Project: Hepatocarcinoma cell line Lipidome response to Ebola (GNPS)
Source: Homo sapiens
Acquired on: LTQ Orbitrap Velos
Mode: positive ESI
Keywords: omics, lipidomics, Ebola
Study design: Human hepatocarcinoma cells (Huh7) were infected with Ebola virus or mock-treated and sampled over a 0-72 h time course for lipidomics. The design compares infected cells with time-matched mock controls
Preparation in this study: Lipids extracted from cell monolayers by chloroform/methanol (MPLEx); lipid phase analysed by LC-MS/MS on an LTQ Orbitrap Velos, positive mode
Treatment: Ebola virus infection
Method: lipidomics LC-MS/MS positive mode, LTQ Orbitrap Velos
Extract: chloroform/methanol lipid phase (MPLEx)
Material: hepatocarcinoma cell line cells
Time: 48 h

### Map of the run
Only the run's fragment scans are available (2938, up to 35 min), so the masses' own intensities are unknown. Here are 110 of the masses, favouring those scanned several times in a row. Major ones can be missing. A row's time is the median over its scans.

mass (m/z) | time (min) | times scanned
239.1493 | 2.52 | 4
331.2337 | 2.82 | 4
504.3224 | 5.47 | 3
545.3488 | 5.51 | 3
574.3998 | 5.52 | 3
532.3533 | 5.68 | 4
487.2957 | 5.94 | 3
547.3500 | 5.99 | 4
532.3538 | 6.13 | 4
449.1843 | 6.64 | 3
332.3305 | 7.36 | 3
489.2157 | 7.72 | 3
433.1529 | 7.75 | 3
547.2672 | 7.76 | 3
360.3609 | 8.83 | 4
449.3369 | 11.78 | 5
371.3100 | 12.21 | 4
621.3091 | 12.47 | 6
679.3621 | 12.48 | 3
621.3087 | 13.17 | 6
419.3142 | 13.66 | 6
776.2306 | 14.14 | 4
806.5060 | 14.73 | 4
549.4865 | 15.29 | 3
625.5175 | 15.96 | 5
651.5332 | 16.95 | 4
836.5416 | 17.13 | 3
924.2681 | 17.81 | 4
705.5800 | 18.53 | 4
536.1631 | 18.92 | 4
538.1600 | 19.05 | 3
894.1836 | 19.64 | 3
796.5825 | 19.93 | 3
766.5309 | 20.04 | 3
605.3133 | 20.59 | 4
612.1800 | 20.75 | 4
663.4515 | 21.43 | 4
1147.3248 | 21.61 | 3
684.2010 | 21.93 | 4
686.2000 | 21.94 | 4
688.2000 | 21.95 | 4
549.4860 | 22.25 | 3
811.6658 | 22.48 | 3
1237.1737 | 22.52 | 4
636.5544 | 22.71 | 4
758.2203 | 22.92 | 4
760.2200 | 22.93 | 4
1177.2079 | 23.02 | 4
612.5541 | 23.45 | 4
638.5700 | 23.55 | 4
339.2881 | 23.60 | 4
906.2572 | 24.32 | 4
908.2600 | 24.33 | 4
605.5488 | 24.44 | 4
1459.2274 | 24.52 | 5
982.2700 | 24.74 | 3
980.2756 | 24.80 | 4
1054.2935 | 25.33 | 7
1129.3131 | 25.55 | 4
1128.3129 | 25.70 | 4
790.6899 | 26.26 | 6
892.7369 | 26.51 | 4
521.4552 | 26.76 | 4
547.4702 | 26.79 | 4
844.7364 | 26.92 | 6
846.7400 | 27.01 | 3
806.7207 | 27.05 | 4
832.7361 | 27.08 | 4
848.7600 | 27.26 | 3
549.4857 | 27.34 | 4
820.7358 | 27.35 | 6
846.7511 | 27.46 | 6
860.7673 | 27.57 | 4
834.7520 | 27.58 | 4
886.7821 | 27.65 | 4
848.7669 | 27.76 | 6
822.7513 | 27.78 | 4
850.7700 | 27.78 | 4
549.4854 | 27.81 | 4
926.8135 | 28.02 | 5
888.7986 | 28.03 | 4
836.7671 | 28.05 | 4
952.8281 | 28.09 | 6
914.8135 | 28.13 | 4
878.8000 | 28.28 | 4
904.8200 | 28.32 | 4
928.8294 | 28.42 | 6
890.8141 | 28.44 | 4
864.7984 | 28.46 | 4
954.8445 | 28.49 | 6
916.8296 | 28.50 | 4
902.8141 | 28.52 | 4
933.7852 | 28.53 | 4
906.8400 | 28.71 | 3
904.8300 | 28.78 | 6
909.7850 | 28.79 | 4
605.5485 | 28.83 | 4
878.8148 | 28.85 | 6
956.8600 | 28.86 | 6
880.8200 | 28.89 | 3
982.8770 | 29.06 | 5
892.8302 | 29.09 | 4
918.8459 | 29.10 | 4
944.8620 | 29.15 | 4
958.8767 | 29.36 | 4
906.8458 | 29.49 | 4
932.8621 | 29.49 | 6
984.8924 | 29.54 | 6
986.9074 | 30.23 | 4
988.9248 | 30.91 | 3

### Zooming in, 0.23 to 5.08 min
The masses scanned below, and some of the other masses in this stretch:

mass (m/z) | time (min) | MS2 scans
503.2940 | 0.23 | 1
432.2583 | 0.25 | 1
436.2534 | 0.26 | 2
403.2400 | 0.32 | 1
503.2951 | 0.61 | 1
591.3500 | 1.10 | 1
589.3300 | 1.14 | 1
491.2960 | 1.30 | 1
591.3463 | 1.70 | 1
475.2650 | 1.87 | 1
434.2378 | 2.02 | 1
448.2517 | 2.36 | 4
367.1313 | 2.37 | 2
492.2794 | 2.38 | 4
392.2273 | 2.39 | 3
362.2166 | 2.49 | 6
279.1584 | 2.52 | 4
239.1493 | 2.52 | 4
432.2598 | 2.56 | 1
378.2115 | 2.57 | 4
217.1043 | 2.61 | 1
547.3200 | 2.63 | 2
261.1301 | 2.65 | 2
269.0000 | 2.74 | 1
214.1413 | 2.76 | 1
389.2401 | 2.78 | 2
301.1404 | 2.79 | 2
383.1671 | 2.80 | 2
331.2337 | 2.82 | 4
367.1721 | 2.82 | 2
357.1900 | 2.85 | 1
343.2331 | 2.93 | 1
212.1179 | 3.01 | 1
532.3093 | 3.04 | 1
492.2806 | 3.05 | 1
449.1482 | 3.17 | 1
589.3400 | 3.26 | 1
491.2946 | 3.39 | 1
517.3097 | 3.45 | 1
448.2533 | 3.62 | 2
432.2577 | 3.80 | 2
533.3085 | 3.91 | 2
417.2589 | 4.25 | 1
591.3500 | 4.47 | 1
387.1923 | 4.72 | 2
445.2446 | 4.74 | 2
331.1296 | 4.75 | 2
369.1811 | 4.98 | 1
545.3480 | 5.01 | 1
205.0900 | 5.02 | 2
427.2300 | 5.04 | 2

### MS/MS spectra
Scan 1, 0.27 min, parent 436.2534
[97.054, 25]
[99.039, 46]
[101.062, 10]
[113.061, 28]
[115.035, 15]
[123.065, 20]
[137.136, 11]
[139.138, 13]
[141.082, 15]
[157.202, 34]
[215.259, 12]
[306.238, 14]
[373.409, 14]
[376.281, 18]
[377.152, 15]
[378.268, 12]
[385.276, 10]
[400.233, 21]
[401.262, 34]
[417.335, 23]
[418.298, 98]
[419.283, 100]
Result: Mass differences fit 2 H2O to 400.233. Low-mass fragments fit 123.065 C4H11O4+.

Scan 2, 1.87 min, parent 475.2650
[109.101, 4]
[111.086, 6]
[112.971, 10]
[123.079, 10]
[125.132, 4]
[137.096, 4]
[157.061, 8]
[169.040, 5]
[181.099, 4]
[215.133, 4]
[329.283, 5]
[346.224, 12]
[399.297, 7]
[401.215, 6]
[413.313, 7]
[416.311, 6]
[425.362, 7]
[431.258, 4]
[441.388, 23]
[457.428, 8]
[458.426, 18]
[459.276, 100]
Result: Best ion formula, uncertain: C25H40NaO7+.

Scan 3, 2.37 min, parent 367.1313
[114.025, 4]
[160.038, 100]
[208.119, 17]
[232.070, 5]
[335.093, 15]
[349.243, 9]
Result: Tentatively COC(=O)C(NC(=O)Cc1ccccc1)C1NC(C(=O)O)C(C)(C)S1 (C17H22N2O5S, [M+H]+). This scan alone may not settle the call. Estimated probability 0.67.
Fragment ions:
160.038: C9H6NO2+
208.119: C8H18NO5+
Ranked candidates for C17H22N2O5S [M+H]+:
67% COC(=O)C(NC(=O)Cc1ccccc1)C1NC(C(=O)O)C(C)(C)S1
33% none of these

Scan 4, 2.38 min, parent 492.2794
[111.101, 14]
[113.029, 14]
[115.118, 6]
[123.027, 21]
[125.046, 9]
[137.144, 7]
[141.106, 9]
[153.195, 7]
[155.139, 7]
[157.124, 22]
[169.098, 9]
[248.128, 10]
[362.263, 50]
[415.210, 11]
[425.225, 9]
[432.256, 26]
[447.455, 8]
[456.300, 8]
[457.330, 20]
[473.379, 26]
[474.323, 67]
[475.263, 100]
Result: Ion formula C23H42NO10+; adduct and structure open. This scan alone may not settle the call. Some main peaks are unassigned, so the spectrum may be mixed.

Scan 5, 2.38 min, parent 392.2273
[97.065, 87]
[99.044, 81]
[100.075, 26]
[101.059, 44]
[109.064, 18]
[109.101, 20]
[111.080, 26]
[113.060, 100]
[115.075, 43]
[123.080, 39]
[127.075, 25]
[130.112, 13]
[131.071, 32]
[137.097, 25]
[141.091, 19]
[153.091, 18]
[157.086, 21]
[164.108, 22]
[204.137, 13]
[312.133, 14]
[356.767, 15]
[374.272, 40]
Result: Best ion formula, uncertain: C18H34NO8+. Estimated probability 0.64.
Fragment ions:
97.065: C6H9O+
99.044: C5H7O2+
101.059: C5H9O2+
109.064: C7H9O+
109.101: C8H13+
111.080: C7H11O+
113.060: C6H9O2+
115.075: C6H11O2+
123.080: C8H11O+
127.075: C7H11O2+
131.071: C6H11O3+
137.097: C9H13O+
141.091: C8H13O2+
153.091: C9H13O2+
157.086: C8H13O3+
204.137: C13H18NO+

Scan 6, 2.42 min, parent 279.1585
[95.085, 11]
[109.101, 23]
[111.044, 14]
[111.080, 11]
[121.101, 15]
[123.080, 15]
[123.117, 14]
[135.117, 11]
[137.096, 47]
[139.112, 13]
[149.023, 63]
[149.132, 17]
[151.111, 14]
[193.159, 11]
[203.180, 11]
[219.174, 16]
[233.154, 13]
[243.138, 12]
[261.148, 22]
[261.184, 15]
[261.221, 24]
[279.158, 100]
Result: Likely formula C16H22O4 ([M+H]+, ion C16H23O4+). Estimated probability 0.81. Likely class: Benzene and substituted derivatives.
Fragment ions:
95.085: C7H11+
109.101: C8H13+
111.044: C6H7O2+
111.080: C7H11O+
121.101: C9H13+
123.080: C8H11O+
123.117: C9H15+
135.117: C10H15+
137.096: C9H13O+
139.112: C9H15O+
149.023: C8H5O3+
149.132: C11H17+
151.111: C10H15O+
193.159: C13H21O+ (loss of C3H2O3)
233.154: C15H21O2+ (loss of CH2O2)
243.138: C16H19O2+ (loss of 2 H2O)
261.148: C16H21O3+ (loss of H2O)
279.158: C16H23O4+ precursor
Ranked candidates for C16H22O4 [M+H]+:
26% Dibutyl phthalate, CCCCOC(=O)c1ccccc1C(=O)OCCCC
9% MEHP, CCCCC(CC)COC(=O)c1ccccc1C(=O)O
8% Diisobutyl phthalate, CC(C)COC(=O)c1ccccc1C(=O)OCC(C)C
4% Octyl hydrogen phthalate, CCCCCCCCOC(=O)c1ccccc1C(=O)O
53% none of these

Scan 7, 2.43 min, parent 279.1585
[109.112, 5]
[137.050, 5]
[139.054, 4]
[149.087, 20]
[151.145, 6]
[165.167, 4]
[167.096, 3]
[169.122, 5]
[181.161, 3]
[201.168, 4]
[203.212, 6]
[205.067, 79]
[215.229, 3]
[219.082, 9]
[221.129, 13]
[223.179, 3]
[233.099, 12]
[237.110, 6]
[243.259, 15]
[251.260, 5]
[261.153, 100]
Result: Best ion formula, uncertain: C16H23O4+. Some main peaks are unassigned, so the spectrum may be mixed.

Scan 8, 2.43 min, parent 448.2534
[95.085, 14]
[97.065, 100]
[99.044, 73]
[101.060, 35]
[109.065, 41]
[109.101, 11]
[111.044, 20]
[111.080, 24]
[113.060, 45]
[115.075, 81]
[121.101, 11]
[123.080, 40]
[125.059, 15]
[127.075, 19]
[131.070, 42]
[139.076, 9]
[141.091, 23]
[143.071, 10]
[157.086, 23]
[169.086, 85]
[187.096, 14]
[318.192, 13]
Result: Best ion formula, uncertain: C21H38NO9+. Estimated probability 0.59.
Fragment ions:
95.085: C7H11+
97.065: C6H9O+
99.044: C5H7O2+
101.060: C5H9O2+
109.065: C7H9O+
109.101: C8H13+
111.044: C6H7O2+
111.080: C7H11O+
113.060: C6H9O2+
115.075: C6H11O2+
121.101: C9H13+
123.080: C8H11O+
125.059: C7H9O2+
127.075: C7H11O2+
131.070: C6H11O3+
139.076: C8H11O2+
141.091: C8H13O2+
157.086: C8H13O3+
169.086: C9H13O3+
187.096: C9H15O4+
318.192: C15H28NO6+

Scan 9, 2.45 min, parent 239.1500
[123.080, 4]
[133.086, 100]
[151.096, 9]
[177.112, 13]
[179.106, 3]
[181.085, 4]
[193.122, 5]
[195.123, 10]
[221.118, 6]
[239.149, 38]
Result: Low-mass fragments fit 151.096 C6H15O4+, 133.086 C6H13O3+. Commonly read as 133.086 (polyethylene glycol unit), though other structures fit.

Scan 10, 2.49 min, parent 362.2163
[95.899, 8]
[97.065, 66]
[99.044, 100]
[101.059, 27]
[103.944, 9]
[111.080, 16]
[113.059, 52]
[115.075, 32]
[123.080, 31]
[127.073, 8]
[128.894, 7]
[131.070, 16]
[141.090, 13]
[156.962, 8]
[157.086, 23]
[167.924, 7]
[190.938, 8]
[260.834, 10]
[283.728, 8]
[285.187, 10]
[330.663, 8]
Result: Likely formula C17H28O7 ([M+NH4]+, ion C17H32NO7+). Estimated probability 0.78.
Fragment ions:
97.065: C6H9O+
99.044: C5H7O2+
101.059: C5H9O2+
111.080: C7H11O+
113.059: C6H9O2+
115.075: C6H11O2+
123.080: C8H11O+
131.070: C6H11O3+
141.090: C8H13O2+
157.086: C8H13O3+

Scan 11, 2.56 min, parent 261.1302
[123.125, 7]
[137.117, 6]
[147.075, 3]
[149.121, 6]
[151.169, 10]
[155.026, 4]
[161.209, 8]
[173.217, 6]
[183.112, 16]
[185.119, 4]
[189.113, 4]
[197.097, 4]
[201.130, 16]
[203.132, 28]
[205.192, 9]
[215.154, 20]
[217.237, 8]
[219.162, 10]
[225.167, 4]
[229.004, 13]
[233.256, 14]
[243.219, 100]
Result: Ion formula C10H22NaO6+; adduct and structure open. This ion alone may not settle the call. Some main peaks are unassigned, so the spectrum may be mixed.

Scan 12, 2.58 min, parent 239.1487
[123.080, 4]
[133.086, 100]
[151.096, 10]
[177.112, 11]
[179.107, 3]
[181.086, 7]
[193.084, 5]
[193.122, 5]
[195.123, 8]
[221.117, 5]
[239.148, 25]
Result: [M+H]+ of C10H22O6, probably pentaethylene glycol, OCCOCCOCCOCCOCCO. Estimated probability 0.89. Likely class: Organooxygen compounds.
Fragment ions:
123.080: C8H11O+
133.086: C6H13O3+
151.096: C6H15O4+ (loss of C4H8O2)
177.112: C8H17O4+ (loss of C2H6O2)
195.123: C8H19O5+ (loss of C2H4O)
239.148: C10H23O6+ precursor
Ranked candidates for C10H22O6 [M+H]+:
89% pentaethylene glycol, OCCOCCOCCOCCOCCO
11% none of these

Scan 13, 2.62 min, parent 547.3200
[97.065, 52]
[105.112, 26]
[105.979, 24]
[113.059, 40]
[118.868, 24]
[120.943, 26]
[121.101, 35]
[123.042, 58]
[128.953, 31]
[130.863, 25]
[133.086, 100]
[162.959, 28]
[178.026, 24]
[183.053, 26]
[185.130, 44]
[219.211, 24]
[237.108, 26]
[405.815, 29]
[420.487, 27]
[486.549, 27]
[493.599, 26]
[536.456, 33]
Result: Low-mass fragments fit 133.086 C6H13O3+, 121.101 C9H13+, 113.059 C6H9O2+, 97.065 C6H9O+. Commonly read as 133.086 (polyethylene glycol unit), though other structures fit.

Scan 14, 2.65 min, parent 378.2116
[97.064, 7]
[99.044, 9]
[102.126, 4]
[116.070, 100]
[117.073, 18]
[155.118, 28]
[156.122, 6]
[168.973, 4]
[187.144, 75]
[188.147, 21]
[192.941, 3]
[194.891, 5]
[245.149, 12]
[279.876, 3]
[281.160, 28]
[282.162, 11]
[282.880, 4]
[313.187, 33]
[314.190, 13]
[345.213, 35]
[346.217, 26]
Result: Best ion formula, uncertain: C17H32NO8+. This ion alone may not settle the call.

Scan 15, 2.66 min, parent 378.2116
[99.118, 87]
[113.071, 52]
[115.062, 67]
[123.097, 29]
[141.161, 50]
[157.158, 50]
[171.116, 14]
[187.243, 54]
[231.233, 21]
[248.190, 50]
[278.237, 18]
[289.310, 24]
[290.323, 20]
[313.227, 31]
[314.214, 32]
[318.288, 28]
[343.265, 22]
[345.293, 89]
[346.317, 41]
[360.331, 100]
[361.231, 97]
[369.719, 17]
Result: Best ion formula, uncertain: C17H32NO8+. This ion alone may not settle the call.

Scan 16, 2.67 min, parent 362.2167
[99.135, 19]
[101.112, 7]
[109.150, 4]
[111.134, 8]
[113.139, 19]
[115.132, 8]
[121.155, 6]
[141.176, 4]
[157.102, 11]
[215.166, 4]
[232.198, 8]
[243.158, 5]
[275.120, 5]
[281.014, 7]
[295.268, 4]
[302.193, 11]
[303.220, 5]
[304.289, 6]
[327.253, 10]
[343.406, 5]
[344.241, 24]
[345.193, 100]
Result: Ion formula C17H32NO7+; adduct and structure open. This scan alone may not settle the call.

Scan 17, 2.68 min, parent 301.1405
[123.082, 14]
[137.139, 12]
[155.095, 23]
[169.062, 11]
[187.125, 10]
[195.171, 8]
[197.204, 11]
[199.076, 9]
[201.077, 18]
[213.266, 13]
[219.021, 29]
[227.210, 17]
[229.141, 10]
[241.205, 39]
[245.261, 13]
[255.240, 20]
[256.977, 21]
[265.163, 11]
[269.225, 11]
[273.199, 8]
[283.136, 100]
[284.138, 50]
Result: Best ion formula, uncertain: C16H22NaO4+.

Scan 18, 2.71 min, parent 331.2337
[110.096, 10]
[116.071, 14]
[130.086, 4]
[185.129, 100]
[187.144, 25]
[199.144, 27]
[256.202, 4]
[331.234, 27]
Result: Ranked ion formulas (unconfirmed): C15H31N4O4+ 0.16. Low-mass fragments fit 116.071 C5H10NO2+, 110.096 C7H12N+.

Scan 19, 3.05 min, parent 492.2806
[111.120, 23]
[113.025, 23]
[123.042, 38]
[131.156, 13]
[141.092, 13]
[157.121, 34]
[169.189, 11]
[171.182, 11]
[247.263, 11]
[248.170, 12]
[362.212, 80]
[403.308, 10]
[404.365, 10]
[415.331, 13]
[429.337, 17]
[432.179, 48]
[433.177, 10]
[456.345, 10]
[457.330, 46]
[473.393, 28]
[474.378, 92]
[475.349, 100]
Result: Best ion formula, uncertain: C23H42NO10+. This scan alone may not settle the call. Some main peaks are unassigned, so the spectrum may be mixed.

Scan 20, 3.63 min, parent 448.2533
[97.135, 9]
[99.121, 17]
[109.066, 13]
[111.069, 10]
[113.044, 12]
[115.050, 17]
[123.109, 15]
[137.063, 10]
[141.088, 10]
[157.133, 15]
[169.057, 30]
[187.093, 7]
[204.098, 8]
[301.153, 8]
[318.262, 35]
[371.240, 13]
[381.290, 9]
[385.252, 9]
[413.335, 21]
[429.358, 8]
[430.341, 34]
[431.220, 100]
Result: Low-mass fragments fit 115.050 C4H7N2O2+.

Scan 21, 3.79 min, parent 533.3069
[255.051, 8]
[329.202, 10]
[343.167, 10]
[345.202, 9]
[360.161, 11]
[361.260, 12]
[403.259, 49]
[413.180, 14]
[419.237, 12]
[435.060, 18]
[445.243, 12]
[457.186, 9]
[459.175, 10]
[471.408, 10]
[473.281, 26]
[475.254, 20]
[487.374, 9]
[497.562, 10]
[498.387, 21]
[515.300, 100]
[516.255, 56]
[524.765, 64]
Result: Best ion formula, uncertain: C28H46NaO8+. Some main peaks are unassigned, so the spectrum may be mixed.

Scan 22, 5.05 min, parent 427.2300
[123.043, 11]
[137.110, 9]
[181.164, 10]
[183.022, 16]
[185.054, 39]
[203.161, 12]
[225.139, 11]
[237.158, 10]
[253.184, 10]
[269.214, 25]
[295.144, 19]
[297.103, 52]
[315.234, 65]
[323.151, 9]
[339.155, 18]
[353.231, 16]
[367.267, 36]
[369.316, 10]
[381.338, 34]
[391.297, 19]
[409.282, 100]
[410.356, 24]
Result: Ion formula C20H36NaO8+; adduct and structure open. This scan alone may not settle the call. Some main peaks are unassigned, so the spectrum may be mixed.

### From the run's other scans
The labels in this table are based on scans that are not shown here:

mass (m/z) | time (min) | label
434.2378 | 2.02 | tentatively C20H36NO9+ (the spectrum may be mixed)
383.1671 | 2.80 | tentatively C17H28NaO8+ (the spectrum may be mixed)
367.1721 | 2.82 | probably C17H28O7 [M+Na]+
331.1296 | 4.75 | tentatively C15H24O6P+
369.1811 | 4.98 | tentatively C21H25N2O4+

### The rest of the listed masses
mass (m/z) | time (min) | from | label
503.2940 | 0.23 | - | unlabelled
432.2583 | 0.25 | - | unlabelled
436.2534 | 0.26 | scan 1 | unlabelled
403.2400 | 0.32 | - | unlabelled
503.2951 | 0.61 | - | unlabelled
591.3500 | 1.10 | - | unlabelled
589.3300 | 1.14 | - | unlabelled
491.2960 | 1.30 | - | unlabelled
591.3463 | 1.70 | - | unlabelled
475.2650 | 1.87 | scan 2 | tentatively C25H40NaO7+
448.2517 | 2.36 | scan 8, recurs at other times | tentatively C21H38NO9+ (perhaps background, or a peak's tail)
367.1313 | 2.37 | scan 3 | tentatively COC(=O)C(NC(=O)Cc1ccccc1)C1NC(C(=O)O)C(C)(C)S1, C17H22N2O5S [M+H]+
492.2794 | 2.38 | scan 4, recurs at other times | probably C23H42NO10+ (the spectrum may be mixed) (perhaps background, or a peak's tail)
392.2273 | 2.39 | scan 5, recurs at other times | tentatively C18H34NO8+ (perhaps background, or a peak's tail)
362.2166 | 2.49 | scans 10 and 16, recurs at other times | probably C17H28O7 [M+NH4]+ (perhaps background, or a peak's tail)
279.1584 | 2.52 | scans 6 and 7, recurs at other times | probably C16H22O4 [M+H]+ (perhaps background, or a peak's tail)
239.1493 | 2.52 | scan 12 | likely pentaethylene glycol, C10H22O6 [M+H]+, usually a lab contaminant
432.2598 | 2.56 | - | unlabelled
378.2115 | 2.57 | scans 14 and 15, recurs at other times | tentatively C17H32NO8+ (perhaps background, or a peak's tail)
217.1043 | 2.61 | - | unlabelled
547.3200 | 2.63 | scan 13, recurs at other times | unlabelled (perhaps background, or a peak's tail)
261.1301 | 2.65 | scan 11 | probably C10H22NaO6+ (the spectrum may be mixed)
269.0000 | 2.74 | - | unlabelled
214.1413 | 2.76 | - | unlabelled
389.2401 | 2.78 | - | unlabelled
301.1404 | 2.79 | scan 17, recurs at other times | tentatively C16H22NaO4+ (perhaps background, or a peak's tail)
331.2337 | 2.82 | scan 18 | unlabelled
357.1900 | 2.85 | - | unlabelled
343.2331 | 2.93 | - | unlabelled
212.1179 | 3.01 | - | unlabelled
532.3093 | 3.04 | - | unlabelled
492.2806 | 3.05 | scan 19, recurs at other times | tentatively C23H42NO10+ (the spectrum may be mixed) (perhaps background, or a peak's tail)
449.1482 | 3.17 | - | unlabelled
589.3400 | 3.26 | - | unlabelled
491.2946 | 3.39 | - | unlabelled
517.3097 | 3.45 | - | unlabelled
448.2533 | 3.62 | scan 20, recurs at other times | unlabelled (perhaps background, or a peak's tail)
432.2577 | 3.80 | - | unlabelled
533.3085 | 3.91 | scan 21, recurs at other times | tentatively C28H46NaO8+ (the spectrum may be mixed) (perhaps background, or a peak's tail)
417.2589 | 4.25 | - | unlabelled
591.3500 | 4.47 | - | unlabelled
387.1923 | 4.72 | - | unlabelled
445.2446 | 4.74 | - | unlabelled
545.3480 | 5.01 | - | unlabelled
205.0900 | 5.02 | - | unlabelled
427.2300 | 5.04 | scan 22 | probably C20H36NaO8+ (the spectrum may be mixed)